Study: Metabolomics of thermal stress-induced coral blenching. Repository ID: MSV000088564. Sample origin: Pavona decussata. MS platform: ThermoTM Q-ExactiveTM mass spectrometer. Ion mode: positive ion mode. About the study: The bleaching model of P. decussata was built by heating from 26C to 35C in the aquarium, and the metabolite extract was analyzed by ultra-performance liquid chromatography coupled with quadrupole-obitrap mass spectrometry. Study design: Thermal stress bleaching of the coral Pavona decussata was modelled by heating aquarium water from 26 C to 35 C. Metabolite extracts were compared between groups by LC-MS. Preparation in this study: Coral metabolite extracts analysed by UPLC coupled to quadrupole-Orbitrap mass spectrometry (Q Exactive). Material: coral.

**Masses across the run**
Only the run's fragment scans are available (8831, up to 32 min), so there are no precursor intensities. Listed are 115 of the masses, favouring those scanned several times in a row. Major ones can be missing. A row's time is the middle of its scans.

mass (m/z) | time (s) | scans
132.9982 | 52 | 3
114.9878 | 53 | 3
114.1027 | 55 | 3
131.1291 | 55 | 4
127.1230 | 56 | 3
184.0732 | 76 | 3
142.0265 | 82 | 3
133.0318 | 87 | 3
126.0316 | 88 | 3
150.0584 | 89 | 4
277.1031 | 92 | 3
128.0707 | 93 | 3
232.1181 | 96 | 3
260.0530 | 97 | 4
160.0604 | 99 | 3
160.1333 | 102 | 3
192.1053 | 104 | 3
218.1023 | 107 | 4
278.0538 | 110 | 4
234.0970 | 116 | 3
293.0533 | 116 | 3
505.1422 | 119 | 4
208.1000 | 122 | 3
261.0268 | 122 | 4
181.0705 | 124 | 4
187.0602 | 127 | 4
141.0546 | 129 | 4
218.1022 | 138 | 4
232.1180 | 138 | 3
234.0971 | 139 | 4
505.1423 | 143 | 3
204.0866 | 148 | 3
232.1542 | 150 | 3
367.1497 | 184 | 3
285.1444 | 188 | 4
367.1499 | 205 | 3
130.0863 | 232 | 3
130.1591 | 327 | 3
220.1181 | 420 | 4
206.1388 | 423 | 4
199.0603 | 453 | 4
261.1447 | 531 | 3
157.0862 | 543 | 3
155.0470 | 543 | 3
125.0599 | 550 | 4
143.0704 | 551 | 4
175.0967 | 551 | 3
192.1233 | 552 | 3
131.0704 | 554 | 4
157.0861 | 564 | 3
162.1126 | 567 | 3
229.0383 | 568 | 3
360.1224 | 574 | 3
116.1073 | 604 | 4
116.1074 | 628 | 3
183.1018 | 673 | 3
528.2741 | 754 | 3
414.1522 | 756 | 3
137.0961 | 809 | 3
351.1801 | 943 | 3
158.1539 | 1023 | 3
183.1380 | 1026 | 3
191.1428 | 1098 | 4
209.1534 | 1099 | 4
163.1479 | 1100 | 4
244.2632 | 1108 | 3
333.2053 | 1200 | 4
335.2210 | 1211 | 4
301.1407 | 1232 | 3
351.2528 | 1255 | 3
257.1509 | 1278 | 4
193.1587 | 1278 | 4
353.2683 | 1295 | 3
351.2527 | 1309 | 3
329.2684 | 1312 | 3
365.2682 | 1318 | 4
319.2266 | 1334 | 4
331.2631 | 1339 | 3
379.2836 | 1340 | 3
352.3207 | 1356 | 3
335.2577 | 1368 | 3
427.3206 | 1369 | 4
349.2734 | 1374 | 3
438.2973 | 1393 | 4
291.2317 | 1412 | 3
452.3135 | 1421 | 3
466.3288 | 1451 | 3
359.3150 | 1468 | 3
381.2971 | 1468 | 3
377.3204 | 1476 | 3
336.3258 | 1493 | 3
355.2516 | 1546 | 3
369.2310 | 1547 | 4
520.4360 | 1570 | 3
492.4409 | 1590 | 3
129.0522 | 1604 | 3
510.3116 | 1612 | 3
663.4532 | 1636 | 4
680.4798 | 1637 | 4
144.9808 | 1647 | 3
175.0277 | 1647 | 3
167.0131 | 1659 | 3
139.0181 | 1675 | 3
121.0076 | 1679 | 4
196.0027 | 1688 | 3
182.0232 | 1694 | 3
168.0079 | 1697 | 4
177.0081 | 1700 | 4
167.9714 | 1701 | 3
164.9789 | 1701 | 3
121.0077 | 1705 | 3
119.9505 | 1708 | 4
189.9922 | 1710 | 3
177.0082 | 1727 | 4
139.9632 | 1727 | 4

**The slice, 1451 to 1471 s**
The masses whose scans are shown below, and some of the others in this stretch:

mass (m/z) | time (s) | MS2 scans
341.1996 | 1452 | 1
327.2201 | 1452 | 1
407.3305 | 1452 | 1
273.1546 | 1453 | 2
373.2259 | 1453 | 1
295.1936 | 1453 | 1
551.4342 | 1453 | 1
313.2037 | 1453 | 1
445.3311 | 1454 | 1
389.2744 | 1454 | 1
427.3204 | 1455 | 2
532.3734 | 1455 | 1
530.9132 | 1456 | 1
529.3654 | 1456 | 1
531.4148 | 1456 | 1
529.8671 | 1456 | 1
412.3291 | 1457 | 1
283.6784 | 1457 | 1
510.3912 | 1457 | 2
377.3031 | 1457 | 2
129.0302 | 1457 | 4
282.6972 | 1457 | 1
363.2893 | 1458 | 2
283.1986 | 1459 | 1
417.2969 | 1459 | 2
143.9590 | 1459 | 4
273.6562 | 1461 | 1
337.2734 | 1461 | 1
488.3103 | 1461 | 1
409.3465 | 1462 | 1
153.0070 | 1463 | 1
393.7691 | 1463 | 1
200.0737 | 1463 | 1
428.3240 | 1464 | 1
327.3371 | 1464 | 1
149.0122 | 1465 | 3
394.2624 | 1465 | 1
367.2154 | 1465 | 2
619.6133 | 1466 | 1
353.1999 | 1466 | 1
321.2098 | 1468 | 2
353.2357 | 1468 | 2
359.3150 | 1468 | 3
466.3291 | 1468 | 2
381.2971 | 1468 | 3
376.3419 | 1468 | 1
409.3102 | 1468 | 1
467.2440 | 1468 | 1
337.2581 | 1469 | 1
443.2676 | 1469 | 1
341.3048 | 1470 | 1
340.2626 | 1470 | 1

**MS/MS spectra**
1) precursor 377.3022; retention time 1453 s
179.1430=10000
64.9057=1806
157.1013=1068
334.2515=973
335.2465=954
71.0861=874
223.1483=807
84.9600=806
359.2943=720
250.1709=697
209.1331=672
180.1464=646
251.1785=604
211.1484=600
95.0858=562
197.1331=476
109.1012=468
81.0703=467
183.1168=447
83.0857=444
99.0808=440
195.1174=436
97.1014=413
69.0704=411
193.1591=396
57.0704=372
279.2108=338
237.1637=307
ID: By mass alone: 157.1013 C12H13+, 95.0858 C7H11+, 71.0861 C5H11+. Formula: undetermined. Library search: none.

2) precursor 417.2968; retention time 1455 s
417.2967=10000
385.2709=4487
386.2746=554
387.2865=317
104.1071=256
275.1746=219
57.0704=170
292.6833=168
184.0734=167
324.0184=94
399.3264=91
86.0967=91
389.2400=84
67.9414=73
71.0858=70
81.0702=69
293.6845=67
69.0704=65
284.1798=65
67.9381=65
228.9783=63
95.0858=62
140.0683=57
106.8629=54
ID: Precursor loses CH4O to 385.2709. Assigned ions: 387.2865 C23H40NaO3+, 385.2709 C23H38NaO3+. Likely formula C24H42O4 ([M+Na]+, ion C24H42NaO4+). (p = 0.86)

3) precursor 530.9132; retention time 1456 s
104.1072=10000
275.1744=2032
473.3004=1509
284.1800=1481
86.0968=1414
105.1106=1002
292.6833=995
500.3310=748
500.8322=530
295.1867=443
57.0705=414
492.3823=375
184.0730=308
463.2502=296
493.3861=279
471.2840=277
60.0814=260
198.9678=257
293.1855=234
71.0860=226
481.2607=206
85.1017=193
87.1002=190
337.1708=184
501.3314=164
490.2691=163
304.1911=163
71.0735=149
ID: By mass alone: 104.1072 C5H14NO+, 86.0968 C5H12N+. Possible markers: 104.1072 (choline). Formula: undetermined. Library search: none.

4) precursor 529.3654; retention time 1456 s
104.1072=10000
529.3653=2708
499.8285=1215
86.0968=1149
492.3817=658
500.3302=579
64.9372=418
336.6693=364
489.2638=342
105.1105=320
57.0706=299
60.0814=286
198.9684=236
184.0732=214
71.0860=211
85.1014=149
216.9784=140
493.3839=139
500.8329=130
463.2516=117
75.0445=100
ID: By mass alone: 104.1072 C5H14NO+, 86.0968 C5H12N+. Possible markers: 104.1072 (choline). Formula: undetermined. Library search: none.

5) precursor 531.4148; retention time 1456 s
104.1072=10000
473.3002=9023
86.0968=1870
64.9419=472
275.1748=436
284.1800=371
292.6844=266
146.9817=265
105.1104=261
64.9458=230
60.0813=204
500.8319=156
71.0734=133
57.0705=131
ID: By mass alone: 104.1072 C5H14NO+, 86.0968 C5H12N+. Possible markers: 104.1072 (choline). Formula: undetermined. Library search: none.

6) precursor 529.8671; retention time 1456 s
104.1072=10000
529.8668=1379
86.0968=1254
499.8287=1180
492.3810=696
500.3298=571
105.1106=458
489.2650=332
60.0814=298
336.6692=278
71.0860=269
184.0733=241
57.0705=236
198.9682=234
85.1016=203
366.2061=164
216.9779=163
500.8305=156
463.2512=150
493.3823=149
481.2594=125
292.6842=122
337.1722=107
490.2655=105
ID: By mass alone: 104.1072 C5H14NO+, 86.0968 C5H12N+. Possible markers: 104.1072 (choline). Formula: undetermined. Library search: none.

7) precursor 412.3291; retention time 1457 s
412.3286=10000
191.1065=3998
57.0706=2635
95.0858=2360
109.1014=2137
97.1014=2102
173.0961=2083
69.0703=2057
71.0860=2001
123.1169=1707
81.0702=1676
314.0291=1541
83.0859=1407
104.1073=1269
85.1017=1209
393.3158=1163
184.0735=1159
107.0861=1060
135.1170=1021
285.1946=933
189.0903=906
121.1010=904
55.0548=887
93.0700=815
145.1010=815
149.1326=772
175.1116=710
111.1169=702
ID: Ion formula probably C28H43O2+. What was isolated is the M+1 isotope of that ion. (p = 0.84)

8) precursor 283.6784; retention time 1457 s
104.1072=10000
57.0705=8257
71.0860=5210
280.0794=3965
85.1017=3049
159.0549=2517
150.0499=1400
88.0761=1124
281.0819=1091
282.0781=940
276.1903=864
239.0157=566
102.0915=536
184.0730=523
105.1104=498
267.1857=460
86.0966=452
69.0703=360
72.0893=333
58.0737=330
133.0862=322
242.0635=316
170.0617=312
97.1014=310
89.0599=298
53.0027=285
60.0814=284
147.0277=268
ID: By mass alone: 71.0860 C5H11+, 57.0705 C4H9+. Formula: undetermined. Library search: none.

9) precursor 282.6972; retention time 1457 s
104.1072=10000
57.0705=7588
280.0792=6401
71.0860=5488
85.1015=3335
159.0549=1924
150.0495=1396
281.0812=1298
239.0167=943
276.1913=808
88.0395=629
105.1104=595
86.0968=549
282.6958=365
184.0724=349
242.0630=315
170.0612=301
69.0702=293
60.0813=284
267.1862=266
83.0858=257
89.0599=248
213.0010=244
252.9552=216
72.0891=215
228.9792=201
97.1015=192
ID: By mass alone: 71.0860 C5H11+, 57.0705 C4H9+. Formula: undetermined. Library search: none.

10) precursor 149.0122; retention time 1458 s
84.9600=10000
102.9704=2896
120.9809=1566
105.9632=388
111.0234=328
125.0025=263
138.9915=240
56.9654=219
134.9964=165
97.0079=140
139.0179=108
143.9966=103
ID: Probably not a sample metabolite as such: calcium adduct ion, CaC3H9O4+. (p = 0.72)

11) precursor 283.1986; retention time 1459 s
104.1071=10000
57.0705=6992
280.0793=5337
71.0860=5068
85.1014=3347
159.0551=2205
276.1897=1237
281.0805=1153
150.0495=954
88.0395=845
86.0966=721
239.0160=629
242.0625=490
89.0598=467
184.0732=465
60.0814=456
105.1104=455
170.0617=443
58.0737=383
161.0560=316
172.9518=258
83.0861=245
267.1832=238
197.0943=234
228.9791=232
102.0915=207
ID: By mass alone: 104.1071 C5H14NO+, 88.0395 C3H6NO2+, 85.1014 C6H13+, 71.0860 C5H11+, 57.0705 C4H9+. Possible markers: 104.1071 (choline). Formula: undetermined. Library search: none.

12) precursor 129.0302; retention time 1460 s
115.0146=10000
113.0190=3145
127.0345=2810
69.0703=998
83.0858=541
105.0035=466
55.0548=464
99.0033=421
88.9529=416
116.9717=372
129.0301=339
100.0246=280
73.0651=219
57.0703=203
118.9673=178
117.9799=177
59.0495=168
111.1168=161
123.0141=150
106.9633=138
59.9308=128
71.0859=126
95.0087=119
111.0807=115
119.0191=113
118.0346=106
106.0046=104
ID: Formula: undetermined. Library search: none.

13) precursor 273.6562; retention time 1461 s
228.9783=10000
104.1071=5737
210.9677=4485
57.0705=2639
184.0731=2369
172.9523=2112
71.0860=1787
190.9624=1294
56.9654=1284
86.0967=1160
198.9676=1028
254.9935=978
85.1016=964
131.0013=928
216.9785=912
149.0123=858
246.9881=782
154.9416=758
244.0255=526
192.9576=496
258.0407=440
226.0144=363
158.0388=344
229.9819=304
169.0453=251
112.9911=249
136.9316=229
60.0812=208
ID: By mass alone: 71.0860 C5H11+, 57.0705 C4H9+. Formula: undetermined. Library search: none.

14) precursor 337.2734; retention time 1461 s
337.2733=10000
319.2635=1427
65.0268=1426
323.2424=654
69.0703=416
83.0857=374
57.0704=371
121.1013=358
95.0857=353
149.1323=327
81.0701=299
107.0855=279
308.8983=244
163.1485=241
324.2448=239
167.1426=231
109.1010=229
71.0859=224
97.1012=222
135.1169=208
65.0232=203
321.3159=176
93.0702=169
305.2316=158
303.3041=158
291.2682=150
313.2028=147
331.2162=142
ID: Precursor loses H2O to 319.2635, CH2O2 to 291.2682. Fragment formulas: 319.2635 C21H35O2+, 83.0857 C6H11+, 69.0703 C5H9+, 57.0704 C4H9+. Ion formula probably C21H37O3+. (p = 0.82)

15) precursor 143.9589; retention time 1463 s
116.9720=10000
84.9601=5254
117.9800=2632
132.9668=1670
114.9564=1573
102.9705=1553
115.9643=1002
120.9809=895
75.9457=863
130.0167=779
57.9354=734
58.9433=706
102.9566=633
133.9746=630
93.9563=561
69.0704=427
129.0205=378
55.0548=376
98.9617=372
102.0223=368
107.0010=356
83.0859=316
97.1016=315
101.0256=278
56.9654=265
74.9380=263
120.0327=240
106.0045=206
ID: Likely inorganic or metal-containing ion. (p = 0.80)

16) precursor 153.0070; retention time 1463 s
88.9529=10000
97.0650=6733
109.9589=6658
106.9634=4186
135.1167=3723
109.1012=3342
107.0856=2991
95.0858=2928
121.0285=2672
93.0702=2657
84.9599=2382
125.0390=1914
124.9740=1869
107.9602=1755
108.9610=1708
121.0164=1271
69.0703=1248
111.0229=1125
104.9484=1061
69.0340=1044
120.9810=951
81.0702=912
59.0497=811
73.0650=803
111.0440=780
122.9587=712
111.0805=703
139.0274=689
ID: Formula: undetermined. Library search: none.

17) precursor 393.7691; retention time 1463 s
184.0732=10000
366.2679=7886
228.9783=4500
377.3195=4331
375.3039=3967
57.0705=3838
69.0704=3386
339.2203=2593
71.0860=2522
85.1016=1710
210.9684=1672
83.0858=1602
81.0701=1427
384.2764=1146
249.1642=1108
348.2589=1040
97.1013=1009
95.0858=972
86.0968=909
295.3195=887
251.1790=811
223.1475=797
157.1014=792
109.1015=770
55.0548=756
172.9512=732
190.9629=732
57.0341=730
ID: By mass alone: 85.1016 C6H13+, 83.0858 C6H11+, 71.0860 C5H11+, 69.0704 C5H9+, 57.0705 C4H9+. Formula: undetermined. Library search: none.

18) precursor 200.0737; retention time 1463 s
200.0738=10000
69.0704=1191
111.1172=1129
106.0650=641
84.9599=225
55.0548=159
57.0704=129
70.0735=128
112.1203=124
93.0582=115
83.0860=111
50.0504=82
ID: By mass alone: 106.0650 C7H8N+, 83.0860 C6H11+, 69.0704 C5H9+, 57.0704 C4H9+, 55.0548 C4H7+. Formula: undetermined. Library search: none.

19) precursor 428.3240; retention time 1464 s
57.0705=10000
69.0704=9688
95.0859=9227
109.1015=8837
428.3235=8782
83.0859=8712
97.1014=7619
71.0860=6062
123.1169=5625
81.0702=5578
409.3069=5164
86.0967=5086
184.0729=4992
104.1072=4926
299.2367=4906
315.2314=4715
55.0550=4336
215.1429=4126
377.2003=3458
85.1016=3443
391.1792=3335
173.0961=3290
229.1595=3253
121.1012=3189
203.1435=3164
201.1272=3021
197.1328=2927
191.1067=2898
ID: By mass alone: 109.1015 C8H13+, 95.0859 C7H11+, 83.0859 C6H11+, 69.0704 C5H9+, 57.0705 C4H9+. Formula: undetermined. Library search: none.

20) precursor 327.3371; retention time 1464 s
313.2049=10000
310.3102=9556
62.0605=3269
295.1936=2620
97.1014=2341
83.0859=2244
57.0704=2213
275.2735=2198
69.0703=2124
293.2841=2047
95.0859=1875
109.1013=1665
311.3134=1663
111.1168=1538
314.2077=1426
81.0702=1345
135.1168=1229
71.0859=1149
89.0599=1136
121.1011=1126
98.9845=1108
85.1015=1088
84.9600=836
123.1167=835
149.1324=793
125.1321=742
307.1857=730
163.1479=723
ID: Precursor loses NH3 to 310.3102. Fragments: 310.3102 C20H40NO+, 97.1014 C7H13+, 83.0859 C6H11+, 62.0605 C2H8NO+. Ion formula probably C20H43N2O+. (p = 0.59)

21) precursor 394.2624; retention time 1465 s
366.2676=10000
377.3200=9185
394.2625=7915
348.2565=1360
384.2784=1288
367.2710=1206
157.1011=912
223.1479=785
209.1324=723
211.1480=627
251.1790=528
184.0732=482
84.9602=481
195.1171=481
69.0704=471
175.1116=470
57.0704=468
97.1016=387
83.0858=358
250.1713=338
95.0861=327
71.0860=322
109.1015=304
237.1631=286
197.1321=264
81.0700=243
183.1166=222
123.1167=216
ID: Precursor loses CO to 366.2676, CH2O2 to 348.2565. By mass alone: 157.1011 C12H13+. Formula: undetermined. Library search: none.

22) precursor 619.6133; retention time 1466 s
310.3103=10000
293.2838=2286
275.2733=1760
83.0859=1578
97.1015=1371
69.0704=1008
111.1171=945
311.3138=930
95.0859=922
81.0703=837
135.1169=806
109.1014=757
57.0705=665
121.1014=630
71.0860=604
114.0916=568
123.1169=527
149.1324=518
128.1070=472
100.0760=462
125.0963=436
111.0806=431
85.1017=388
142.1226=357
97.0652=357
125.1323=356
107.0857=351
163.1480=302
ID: Assigned product ions: 310.3103 C20H40NO+, 293.2838 C20H37O+, 275.2733 C20H35+, 83.0859 C6H11+. Ion formula probably C40H79N2O2+. (p = 0.80) Class: Fatty Acyls.

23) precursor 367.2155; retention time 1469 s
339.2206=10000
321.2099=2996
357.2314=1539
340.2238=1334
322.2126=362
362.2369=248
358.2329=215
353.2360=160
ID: Precursor loses CO to 339.2206, CH2O2 to 321.2099. Tentative formulas, best first: C17H35O6S+, score 0.39. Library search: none.

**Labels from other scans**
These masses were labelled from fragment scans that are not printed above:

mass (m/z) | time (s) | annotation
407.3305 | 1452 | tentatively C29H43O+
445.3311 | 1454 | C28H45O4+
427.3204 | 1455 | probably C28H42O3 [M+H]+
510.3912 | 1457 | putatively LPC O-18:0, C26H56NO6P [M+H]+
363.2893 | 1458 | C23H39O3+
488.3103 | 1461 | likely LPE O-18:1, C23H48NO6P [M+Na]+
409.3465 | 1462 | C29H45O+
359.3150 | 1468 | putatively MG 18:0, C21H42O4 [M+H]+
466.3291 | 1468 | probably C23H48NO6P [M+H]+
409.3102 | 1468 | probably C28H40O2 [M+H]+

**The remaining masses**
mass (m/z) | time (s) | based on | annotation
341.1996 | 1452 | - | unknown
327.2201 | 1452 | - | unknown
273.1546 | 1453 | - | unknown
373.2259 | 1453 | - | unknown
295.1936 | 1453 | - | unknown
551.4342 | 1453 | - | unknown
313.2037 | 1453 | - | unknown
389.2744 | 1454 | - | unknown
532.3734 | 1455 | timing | probably [M+Na]+ of the molecule that gives 510.3912 (putatively LPC O-18:0)
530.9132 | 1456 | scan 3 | unknown
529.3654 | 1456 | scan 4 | unknown
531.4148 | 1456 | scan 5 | unknown
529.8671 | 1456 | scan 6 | unknown
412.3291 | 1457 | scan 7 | perhaps an isotope peak of C28H43O2+
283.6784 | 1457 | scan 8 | unknown
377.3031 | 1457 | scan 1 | unknown
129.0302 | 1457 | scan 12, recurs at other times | unknown (perhaps background, or a peak's tail)
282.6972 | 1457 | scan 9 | unknown
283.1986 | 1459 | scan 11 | unknown
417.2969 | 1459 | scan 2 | probably C24H42O4 [M+Na]+
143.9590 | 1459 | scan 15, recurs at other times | probably an inorganic or metal-containing ion (perhaps background, or a peak's tail)
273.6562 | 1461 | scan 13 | unknown
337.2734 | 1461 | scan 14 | tentatively C21H37O3+
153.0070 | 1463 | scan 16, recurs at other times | unknown (perhaps background, or a peak's tail)
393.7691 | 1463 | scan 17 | unknown
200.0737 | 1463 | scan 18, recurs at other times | unknown (perhaps background, or a peak's tail)
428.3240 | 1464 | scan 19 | unknown
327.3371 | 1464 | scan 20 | tentatively C20H43N2O+
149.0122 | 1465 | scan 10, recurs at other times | probably a calcium adduct ion (perhaps background, or a peak's tail)
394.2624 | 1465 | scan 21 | unknown
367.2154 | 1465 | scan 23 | unknown
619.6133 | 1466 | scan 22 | tentatively C40H79N2O2+
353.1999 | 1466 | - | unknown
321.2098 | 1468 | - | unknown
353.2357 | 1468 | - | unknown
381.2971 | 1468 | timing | probably [M+Na]+ of the molecule that gives 359.3150 (putatively MG 18:0)
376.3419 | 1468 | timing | probably [M+NH4]+ of the molecule that gives 359.3150 (putatively MG 18:0)
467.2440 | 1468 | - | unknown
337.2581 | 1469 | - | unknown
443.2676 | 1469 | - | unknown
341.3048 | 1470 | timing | probably [M+H-H2O]+ of the molecule that gives 359.3150 (putatively MG 18:0)
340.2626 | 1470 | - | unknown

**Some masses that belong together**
- At 1457 s, 2 masses probably come from one molecule, putatively LPC O-18:0 (C26H56NO6P): 510.3912 [M+H]+ and 532.3734 [M+Na]+.
- At 1468 s, 4 masses probably come from one molecule, putatively MG 18:0 (C21H42O4): 359.3150 [M+H]+, 381.2971 [M+Na]+, 376.3419 [M+NH4]+ and 341.3048 [M+H-H2O]+.